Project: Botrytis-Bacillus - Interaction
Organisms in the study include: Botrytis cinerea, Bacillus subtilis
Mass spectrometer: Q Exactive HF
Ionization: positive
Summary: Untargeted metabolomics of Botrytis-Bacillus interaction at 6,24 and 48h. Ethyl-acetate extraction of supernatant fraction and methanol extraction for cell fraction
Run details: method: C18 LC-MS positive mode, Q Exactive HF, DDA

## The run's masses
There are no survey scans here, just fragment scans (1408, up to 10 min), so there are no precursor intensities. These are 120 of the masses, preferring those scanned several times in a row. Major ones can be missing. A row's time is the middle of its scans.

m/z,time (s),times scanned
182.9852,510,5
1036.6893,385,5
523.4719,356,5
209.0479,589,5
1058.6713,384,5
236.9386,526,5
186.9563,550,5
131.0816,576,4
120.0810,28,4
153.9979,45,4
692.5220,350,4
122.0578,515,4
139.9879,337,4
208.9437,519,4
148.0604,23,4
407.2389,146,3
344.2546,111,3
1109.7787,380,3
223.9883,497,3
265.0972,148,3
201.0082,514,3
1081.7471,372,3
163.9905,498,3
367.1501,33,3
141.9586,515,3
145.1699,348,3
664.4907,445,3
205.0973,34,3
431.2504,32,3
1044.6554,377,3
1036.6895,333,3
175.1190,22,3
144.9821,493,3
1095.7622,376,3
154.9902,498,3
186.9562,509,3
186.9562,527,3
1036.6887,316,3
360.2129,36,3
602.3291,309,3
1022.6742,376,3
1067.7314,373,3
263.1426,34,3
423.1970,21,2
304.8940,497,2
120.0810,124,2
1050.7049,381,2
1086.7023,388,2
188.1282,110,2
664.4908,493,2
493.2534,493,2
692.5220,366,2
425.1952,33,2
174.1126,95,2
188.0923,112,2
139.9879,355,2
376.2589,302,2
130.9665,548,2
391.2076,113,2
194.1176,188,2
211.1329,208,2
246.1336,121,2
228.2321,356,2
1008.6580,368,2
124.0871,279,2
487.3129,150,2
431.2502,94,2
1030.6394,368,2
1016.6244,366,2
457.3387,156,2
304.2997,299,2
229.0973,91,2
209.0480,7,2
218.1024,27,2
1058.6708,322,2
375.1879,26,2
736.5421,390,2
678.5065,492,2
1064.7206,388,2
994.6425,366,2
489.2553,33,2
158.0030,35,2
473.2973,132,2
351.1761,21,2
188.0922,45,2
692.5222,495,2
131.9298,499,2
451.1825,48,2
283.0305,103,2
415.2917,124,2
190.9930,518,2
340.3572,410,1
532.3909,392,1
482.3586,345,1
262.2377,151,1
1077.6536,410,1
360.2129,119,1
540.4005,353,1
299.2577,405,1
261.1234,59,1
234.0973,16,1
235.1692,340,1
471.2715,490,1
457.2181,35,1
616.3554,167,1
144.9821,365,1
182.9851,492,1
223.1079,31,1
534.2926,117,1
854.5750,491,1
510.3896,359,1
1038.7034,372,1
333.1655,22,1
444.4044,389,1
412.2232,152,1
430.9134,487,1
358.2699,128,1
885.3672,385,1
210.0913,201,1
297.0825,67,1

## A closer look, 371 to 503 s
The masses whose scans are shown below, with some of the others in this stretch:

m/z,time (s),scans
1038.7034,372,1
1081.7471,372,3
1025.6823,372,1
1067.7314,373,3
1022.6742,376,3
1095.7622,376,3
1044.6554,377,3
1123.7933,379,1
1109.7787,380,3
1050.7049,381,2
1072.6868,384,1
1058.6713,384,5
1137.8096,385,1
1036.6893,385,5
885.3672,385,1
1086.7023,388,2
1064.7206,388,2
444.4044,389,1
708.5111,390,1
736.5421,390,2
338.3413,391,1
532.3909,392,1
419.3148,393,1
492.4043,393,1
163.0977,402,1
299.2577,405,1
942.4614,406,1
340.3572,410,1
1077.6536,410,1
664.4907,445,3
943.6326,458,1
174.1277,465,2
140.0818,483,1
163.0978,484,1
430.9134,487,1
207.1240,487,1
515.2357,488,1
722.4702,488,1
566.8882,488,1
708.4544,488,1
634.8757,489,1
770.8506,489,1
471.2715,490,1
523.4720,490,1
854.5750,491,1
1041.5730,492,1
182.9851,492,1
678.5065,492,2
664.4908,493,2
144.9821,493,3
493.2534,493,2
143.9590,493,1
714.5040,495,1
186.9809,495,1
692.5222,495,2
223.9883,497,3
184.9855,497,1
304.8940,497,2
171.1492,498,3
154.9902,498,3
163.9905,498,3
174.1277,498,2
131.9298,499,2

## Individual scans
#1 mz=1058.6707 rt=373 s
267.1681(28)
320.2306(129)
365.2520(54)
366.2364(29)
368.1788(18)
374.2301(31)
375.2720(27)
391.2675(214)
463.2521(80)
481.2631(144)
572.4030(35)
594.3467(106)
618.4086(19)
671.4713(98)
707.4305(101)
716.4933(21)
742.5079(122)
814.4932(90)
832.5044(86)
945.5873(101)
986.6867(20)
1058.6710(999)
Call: Ion C53H93N7NaO13+, likely [M+Na]+ of C53H93N7O13; structure open.
Fragment ions: m/z 267.1681 C12H24N2NaO3+ | m/z 375.2720 C16H35N6O4+ | m/z 945.5873 C47H82N6NaO12+ | m/z 986.6867 C51H93N7NaO10+ loss of C2O3 | m/z 1058.6710 C53H93N7NaO13+ precursor

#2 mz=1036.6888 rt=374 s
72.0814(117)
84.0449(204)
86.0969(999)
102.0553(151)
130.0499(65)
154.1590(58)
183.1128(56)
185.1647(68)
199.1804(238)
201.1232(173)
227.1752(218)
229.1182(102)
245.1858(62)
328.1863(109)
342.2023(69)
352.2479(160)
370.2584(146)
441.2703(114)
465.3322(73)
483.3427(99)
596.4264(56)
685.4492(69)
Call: Elutes with scan 1, and together they fit one molecule, C53H93N7O13, as [M+Na]+ there and [M+H]+ here. The ion is then C53H94N7O13+.
Fragment ions: m/z 72.0814 C4H10N+ | m/z 84.0449 C4H6NO+ | m/z 86.0969 C5H12N+ | m/z 102.0553 C4H8NO2+ | m/z 130.0499 C5H8NO3+ | m/z 154.1590 C10H20N+ | m/z 183.1128 C9H15N2O2+ | m/z 185.1647 C10H21N2O+ | m/z 199.1804 C11H23N2O+ | m/z 201.1232 C9H17N2O3+ | m/z 227.1752 C12H23N2O2+ | m/z 229.1182 C10H17N2O4+ | m/z 245.1858 C12H25N2O3+ | m/z 342.2023 C16H28N3O5+ | m/z 465.3322 C26H45N2O5+ | m/z 483.3427 C26H47N2O6+

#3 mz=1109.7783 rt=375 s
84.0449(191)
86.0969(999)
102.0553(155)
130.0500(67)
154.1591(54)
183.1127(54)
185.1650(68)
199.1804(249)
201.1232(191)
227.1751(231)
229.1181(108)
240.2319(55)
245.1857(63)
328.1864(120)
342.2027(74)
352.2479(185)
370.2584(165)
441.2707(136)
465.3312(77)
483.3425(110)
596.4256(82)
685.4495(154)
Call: Ion C57H105N8O13+, likely [M+NH4]+ of C57H101N7O13; structure open.
Fragment ions: m/z 84.0449 C4H6NO+ | m/z 86.0969 C5H12N+ | m/z 102.0553 C4H8NO2+ | m/z 130.0500 C5H8NO3+ | m/z 154.1591 C10H20N+ | m/z 183.1127 C9H15N2O2+ | m/z 185.1650 C10H21N2O+ | m/z 199.1804 C11H23N2O+ | m/z 201.1232 C9H17N2O3+ | m/z 227.1751 C12H23N2O2+ | m/z 229.1181 C10H17N2O4+ | m/z 240.2319 C15H30NO+ | m/z 245.1857 C12H25N2O3+ | m/z 328.1864 C15H26N3O5+ | m/z 342.2027 C16H28N3O5+ | m/z 465.3312 C22H41N8O3+

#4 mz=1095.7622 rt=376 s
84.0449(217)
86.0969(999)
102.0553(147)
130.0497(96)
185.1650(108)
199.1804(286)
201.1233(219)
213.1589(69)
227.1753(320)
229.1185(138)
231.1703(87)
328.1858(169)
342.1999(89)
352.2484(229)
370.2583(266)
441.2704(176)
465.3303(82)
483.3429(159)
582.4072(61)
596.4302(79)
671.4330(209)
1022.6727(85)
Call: Best ion formula, uncertain: C56H103N8O13+.
Fragment ions: m/z 84.0449 C4H6NO+ | m/z 86.0969 C5H12N+ | m/z 102.0553 C4H8NO2+ | m/z 130.0497 C5H8NO3+ | m/z 185.1650 C10H21N2O+ | m/z 199.1804 C11H23N2O+ | m/z 201.1233 C9H17N2O3+ | m/z 227.1753 C12H23N2O2+ | m/z 229.1185 C10H17N2O4+ | m/z 231.1703 C11H23N2O3+ | m/z 328.1858 C13H24N6O4+• | m/z 342.1999 C11H28N5O7+ | m/z 352.2484 C20H34NO4+ | m/z 483.3429 C26H47N2O6+

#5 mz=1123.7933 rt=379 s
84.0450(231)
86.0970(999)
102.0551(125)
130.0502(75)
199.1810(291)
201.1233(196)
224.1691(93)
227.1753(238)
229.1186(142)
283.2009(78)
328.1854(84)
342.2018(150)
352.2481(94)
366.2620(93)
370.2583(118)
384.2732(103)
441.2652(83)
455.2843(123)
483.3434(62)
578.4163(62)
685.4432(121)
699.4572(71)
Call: Ion C58H107N8O13+, likely [M+NH4]+ of C58H103N7O13; structure open.
Fragment ions: m/z 84.0450 C4H6NO+ | m/z 86.0970 C5H12N+ | m/z 102.0551 C4H8NO2+ | m/z 130.0502 C5H8NO3+ | m/z 199.1810 C11H23N2O+ | m/z 201.1233 C9H17N2O3+ | m/z 227.1753 C12H23N2O2+ | m/z 229.1186 C10H17N2O4+ | m/z 342.2018 C14H26N6O4+• | m/z 352.2481 C20H34NO4+ | m/z 366.2620 C17H32N7O2+ | m/z 384.2732 C17H34N7O3+ | m/z 483.3434 C26H47N2O6+ | m/z 685.4432 C39H61N2O8+

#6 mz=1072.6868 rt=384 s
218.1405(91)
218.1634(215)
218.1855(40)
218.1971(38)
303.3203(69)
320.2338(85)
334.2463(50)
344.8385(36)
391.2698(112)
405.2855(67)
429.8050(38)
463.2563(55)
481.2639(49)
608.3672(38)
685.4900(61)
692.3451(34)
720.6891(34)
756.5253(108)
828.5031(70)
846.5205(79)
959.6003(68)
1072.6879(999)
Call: [M+Na]+ of C54H95N7O13; a weak lead is CCCCCCCCCCCCCC1CC(=O)NC(CCC(=O)O)C(=O)NC(CC(C)C)C(=O)NC(CC(C)C)C(=O)NC(CC(C)C)C(=O)NC(CC(=O)O)C(=O)NC(CC(C)C)C(=O)NC(C(C)C)C(=O)O1 or something close to it.
Fragment ions: m/z 218.1405 C11H16N5+ | m/z 218.1634 C11H21N3Na+ | m/z 218.1971 C9H24N5O+ | m/z 320.2338 C18H30N3O2+ | m/z 828.5031 C45H70N3O11+ | m/z 1072.6879 C54H95N7NaO13+ precursor

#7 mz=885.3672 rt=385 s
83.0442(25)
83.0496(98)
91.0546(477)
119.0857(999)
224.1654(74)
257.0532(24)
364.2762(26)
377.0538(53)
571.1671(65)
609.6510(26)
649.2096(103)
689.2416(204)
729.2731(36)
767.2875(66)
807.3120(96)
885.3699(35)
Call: Small ions: 119.0857 C9H11+, 91.0546 C7H7+, 83.0496 C5H7O+. Possible markers: 91.0546 (benzyl or tropylium). No confident formula. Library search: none.

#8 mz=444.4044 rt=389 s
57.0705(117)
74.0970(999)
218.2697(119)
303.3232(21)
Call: Ion formula C26H54NO4+; adduct and structure open. This scan alone may not settle the call.
Fragment ions: m/z 57.0705 C4H9+ | m/z 74.0970 C4H12N+
Ranked candidates for C26H53NO4 [M+H]+: (1-hydroxy-3-octadecoxypropan-2-yl) N-butylcarbamate, CCCCCCCCCCCCCCCCCCOCC(CO)OC(=O)NCCCC, p=12% | not listed, p=88%

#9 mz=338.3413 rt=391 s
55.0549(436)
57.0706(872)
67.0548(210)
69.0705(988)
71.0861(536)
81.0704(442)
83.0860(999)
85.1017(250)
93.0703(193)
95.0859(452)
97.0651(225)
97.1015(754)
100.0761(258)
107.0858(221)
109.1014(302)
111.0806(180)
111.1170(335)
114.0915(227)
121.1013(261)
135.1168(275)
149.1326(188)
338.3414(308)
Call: Ion C22H44NO+, likely [M+H]+ of C22H43NO; structure open.
Fragment ions: m/z 55.0549 C4H7+ | m/z 57.0706 C4H9+ | m/z 67.0548 C5H7+ | m/z 69.0705 C5H9+ | m/z 71.0861 C5H11+ | m/z 81.0704 C6H9+ | m/z 83.0860 C6H11+ | m/z 85.1017 C6H13+ | m/z 93.0703 C7H9+ | m/z 95.0859 C7H11+ | m/z 97.0651 C6H9O+ | m/z 97.1015 C7H13+ | m/z 100.0761 C5H10NO+ | m/z 107.0858 C8H11+ | m/z 109.1014 C8H13+ | m/z 111.0806 C7H11O+ | m/z 111.1170 C8H15+ | m/z 114.0915 C6H12NO+ | m/z 121.1013 C9H13+ | m/z 135.1168 C10H15+ | m/z 149.1326 C11H17+ | m/z 338.3414 C22H44NO+ precursor

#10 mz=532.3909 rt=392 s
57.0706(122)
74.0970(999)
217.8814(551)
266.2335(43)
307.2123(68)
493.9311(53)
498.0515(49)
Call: Ion formula C32H55NO3P+; adduct and structure open. This scan alone may not settle the call.
Fragment ions: m/z 57.0706 C4H9+

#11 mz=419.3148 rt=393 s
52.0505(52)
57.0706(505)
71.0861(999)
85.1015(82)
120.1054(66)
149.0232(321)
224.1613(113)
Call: Ion C26H43O4+, likely [M+H]+ of C26H42O4; structure open. Likely class: Benzene and substituted derivatives.
Fragment ions: m/z 57.0706 C4H9+ | m/z 71.0861 C5H11+ | m/z 85.1015 C6H13+ | m/z 149.0232 C8H5O3+

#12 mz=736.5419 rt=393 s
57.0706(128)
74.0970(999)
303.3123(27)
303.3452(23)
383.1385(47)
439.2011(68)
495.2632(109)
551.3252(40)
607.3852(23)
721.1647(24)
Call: Best ion formula, uncertain: C51H71NNaO+. This scan alone may not settle the call.
Fragment ions: m/z 57.0706 C4H9+ | m/z 74.0970 C4H12N+

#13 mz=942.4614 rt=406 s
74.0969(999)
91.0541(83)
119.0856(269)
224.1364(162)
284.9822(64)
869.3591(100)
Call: Small ions: 119.0856 C9H11+, 91.0541 C7H7+, 74.0969 C4H12N+. No confident formula. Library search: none.

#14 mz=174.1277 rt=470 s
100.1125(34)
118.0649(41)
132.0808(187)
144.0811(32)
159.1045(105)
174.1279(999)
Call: [M+H]+ of C12H15N; best candidate, uncertain: 2,2,4-Trimethyl-1,2-dihydroquinoline, CC1=CC(C)(C)Nc2ccccc21.
Fragment ions: m/z 118.0649 C8H8N+ loss of C4H8 | m/z 132.0808 C9H10N+ loss of C3H6 | m/z 144.0811 C10H10N+ loss of C2H6 | m/z 159.1045 C11H13N+• | m/z 174.1279 C12H16N+ precursor
Ranked candidates for C12H15N [M+H]+: 2,2,4-Trimethyl-1,2-dihydroquinoline, CC1=CC(C)(C)Nc2ccccc21, p=68% | not listed, p=32%

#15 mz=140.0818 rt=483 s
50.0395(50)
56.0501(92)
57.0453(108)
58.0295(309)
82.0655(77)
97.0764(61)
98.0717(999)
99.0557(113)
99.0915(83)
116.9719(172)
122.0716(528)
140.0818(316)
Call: Ion C6H10N3O+, likely [M+H]+ of C6H9N3O; structure open.
Fragment ions: m/z 56.0501 C3H6N+ loss of C3H4N2O | m/z 57.0453 C2H5N2+ loss of C4H5NO | m/z 58.0295 C2H4NO+ loss of C4H6N2 | m/z 82.0655 C5H8N+ loss of CH2N2O | m/z 97.0764 C5H9N2+ loss of HNCO | m/z 98.0717 C4H8N3+ loss of C2H2O | m/z 99.0557 C4H7N2O+ loss of C2H3N | m/z 122.0716 C6H8N3+ loss of H2O | m/z 140.0818 C6H10N3O+ precursor

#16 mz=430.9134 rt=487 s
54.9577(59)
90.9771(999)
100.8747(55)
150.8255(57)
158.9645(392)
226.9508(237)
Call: Likely salt cluster ion.

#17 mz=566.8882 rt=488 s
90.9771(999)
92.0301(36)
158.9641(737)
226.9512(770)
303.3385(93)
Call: Likely salt cluster ion.

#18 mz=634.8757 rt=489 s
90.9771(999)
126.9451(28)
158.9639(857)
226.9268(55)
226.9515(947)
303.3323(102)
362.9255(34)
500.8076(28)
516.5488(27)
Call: Likely salt cluster ion.

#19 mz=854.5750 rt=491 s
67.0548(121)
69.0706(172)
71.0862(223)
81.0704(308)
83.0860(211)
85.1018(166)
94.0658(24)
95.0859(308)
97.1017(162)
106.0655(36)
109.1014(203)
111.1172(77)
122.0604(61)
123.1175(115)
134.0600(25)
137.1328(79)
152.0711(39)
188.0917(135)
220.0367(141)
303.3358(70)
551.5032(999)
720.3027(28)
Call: Ion C43H85NO13P+, likely [M+H]+ of C43H84NO13P; structure open.
Fragment ions: m/z 67.0548 C5H7+ | m/z 69.0706 C5H9+ | m/z 71.0862 C5H11+ | m/z 81.0704 C6H9+ | m/z 83.0860 C6H11+ | m/z 85.1018 C6H13+ | m/z 95.0859 C7H11+ | m/z 97.1017 C7H13+ | m/z 109.1014 C8H13+ | m/z 111.1172 C8H15+ | m/z 122.0604 C7H8NO+ | m/z 123.1175 C9H15+ | m/z 137.1328 C10H17+ | m/z 188.0917 C8H14NO4+ | m/z 220.0367 C7H11NO5P+ | m/z 551.5032 C35H67O4+
Ranked candidates for C43H84NO13P [M+H]+: CCCCCCCCCCCCCCCC(=O)OCC(COP(=O)(O)OCCNCC1(O)OCC(O)C(O)C1O)OC(=O)CCCCCCCCCCCCCCC, p=60% | not listed, p=40%

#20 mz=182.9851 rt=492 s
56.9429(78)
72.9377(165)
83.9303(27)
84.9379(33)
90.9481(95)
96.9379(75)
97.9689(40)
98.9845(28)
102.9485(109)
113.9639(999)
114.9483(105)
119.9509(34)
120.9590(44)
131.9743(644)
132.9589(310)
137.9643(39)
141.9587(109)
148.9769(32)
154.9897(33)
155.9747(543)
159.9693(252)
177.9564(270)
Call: Likely inorganic or metal-containing ion.

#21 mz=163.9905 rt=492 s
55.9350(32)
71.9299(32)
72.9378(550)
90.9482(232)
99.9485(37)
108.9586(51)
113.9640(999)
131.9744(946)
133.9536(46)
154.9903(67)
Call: Likely inorganic or metal-containing ion.

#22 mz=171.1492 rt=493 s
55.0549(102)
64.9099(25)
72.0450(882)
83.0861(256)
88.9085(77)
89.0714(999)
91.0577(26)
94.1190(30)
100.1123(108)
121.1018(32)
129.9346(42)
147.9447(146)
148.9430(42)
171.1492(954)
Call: Likely 3-Cyclohexyl-1,1-dimethylurea, CN(C)C(=O)NC1CCCCC1 (C9H18N2O, [M+H]+).
Fragment ions: m/z 55.0549 C4H7+ | m/z 72.0450 C3H6NO+ loss of C6H13N | m/z 83.0861 C6H11+ from *C1CCCCC1 | m/z 89.0714 C3H9N2O+ loss of C6H10 | m/z 100.1123 C6H14N+ from *NC1CCCCC1 | m/z 171.1492 C9H19N2O+ precursor
Ranked candidates for C9H18N2O [M+H]+: 3-Cyclohexyl-1,1-dimethylurea, CN(C)C(=O)NC1CCCCC1, p=71% | not listed, p=29%

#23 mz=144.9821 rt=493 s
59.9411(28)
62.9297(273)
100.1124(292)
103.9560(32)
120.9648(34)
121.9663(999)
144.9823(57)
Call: Likely inorganic or metal-containing ion.

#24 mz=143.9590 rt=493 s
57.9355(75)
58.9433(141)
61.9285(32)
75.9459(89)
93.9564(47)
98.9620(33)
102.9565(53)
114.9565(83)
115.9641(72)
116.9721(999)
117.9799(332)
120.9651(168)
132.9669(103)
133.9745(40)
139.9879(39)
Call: Likely inorganic or metal-containing ion.

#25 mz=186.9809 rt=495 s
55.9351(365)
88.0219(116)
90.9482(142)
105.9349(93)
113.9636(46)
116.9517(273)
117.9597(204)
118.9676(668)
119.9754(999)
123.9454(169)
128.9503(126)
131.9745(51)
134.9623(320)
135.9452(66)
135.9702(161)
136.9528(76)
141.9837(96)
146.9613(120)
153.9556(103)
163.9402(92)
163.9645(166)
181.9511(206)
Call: Likely inorganic or metal-containing ion.

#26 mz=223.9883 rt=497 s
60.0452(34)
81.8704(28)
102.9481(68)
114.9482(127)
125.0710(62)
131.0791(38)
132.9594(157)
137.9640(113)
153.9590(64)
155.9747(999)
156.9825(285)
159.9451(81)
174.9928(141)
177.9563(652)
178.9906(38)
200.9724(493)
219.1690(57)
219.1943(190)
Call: Likely inorganic or metal-containing ion.

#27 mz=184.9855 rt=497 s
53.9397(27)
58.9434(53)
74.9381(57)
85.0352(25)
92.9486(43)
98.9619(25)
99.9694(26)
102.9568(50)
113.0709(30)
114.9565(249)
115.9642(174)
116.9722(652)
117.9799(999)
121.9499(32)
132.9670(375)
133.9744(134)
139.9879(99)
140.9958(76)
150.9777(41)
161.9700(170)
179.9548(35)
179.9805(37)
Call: Likely inorganic or metal-containing ion.

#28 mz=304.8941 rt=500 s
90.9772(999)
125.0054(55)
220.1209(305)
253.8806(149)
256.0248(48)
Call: Likely inorganic or metal-containing ion. This scan alone may not settle the call.

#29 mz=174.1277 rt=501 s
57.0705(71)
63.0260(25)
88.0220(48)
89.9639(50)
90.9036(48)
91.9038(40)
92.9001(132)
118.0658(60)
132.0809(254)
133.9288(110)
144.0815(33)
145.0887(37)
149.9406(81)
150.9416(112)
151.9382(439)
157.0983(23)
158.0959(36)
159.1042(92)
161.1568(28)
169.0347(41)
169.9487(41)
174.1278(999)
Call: Ion formula C12H16N+; adduct and structure open.

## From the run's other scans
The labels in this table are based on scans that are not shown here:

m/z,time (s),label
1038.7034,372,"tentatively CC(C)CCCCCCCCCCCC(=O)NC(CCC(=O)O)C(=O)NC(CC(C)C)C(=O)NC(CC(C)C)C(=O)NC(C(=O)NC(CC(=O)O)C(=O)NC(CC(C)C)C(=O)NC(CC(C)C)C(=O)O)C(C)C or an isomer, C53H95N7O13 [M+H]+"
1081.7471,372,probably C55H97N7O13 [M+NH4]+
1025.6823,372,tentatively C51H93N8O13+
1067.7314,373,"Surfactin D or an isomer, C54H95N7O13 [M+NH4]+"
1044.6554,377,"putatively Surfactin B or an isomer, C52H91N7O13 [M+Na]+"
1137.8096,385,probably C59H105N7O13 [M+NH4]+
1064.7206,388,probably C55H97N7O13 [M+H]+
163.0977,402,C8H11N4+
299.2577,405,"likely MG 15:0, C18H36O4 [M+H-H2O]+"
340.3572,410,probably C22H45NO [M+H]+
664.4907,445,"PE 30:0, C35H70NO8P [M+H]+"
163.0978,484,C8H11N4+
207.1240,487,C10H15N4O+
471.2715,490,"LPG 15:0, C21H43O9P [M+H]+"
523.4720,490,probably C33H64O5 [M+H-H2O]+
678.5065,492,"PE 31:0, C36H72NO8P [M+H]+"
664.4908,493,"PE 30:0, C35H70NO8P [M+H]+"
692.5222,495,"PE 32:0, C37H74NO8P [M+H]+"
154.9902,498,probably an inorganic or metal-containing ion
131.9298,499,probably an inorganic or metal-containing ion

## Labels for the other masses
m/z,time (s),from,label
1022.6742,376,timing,probably [M+H]+ of the molecule that gives 1044.6554 (putatively Surfactin B or an isomer)
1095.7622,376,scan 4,tentatively C56H103N8O13+
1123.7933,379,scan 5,probably C58H103N7O13 [M+NH4]+
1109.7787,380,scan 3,probably C57H101N7O13 [M+NH4]+
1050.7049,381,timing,probably [M+H]+ of the molecule that gives 1072.6868 (C54H95N7O13)
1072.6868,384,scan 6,"tentatively CCCCCCCCCCCCCC1CC(=O)NC(CCC(=O)O)C(=O)NC(CC(C)C)C(=O)NC(CC(C)C)C(=O)NC(CC(C)C)C(=O)NC(CC(=O)O)C(=O)NC(CC(C)C)C(=O)NC(C(C)C)C(=O)O1 or an isomer, C54H95N7O13 [M+Na]+"
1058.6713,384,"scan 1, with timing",probably [M+Na]+ of the molecule that gives 1036.6893 (C53H93N7O13)
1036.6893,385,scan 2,probably C53H93N7O13 [M+H]+
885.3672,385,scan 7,unassigned
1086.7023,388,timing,probably [M+Na]+ of the molecule that gives 1064.7206 (C55H97N7O13)
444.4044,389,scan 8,probably C26H54NO4+
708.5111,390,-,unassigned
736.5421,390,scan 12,tentatively C51H71NNaO+
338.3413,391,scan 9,probably C22H43NO [M+H]+
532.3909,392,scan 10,probably C32H55NO3P+
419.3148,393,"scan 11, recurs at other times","probably C26H42O4 [M+H]+ (perhaps background, or a peak's tail)"
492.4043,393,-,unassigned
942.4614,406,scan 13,unassigned
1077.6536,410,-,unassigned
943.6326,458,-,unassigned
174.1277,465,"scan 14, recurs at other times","tentatively 2,2,4-Trimethyl-1,2-dihydroquinoline, C12H15N [M+H]+, usually a lab contaminant (perhaps background, or a peak's tail)"
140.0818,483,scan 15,probably C6H9N3O [M+H]+
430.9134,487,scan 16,probably a salt cluster ion
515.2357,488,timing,probably [M+2Na-H]+ of the molecule that gives 471.2715 (LPG 15:0)
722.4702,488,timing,probably [M+2Na-H]+ of the molecule that gives 678.5065 (PE 31:0)
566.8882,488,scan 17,probably a salt cluster ion
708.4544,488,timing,probably [M+2Na-H]+ of the molecule that gives 664.4908 (PE 30:0)
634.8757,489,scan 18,probably a salt cluster ion
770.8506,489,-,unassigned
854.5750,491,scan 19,probably C43H84NO13P [M+H]+
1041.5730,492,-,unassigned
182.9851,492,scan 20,probably an inorganic or metal-containing ion
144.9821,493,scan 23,probably an inorganic or metal-containing ion
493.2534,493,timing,probably [M+Na]+ of the molecule that gives 471.2715 (LPG 15:0)
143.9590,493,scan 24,probably an inorganic or metal-containing ion
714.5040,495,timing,probably [M+Na]+ of the molecule that gives 692.5222 (PE 32:0)
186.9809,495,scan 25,probably an inorganic or metal-containing ion
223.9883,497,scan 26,probably an inorganic or metal-containing ion
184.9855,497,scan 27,probably an inorganic or metal-containing ion
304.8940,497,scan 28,probably an inorganic or metal-containing ion
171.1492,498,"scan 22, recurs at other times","likely 3-Cyclohexyl-1,1-dimethylurea, C9H18N2O [M+H]+ (perhaps background, or a peak's tail)"
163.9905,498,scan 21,probably an inorganic or metal-containing ion
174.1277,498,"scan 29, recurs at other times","probably C12H16N+ (perhaps background, or a peak's tail)"

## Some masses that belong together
- At 377 s, 2 masses probably come from one molecule, putatively Surfactin B or an isomer (C52H91N7O13): 1044.6554 [M+Na]+ and 1022.6742 [M+H]+.
- At 384 s, 2 masses probably come from one molecule, tentatively CCCCCCCCCCCCCC1CC(=O)NC(CCC(=O)O)C(=O)NC(CC(C)C)C(=O)NC(CC(C)C)C(=O)NC(CC(C)C)C(=O)NC(CC(=O)O)C(=O)NC(CC(C)C)C(=O)NC(C(C)C)C(=O)O1 or an isomer (C54H95N7O13): 1072.6868 [M+Na]+ and 1050.7049 [M+H]+.
- At 385 s, 2 masses probably come from one molecule, C53H93N7O13: 1036.6893 [M+H]+ and 1058.6713 [M+Na]+.
- At 388 s, 2 masses probably come from one molecule, C55H97N7O13: 1064.7206 [M+H]+ and 1086.7023 [M+Na]+.
- At 490 s, 3 masses probably come from one molecule, LPG 15:0 (C21H43O9P): 471.2715 [M+H]+, 493.2534 [M+Na]+ and 515.2357 [M+2Na-H]+.
- At 492 s, 2 masses probably come from one molecule, PE 31:0 (C36H72NO8P): 678.5065 [M+H]+ and 722.4702 [M+2Na-H]+.
- At 493 s, 2 masses probably come from one molecule, PE 30:0 (C35H70NO8P): 664.4908 [M+H]+ and 708.4544 [M+2Na-H]+.
- At 495 s, 2 masses probably come from one molecule, PE 32:0 (C37H74NO8P): 692.5222 [M+H]+ and 714.5040 [M+Na]+.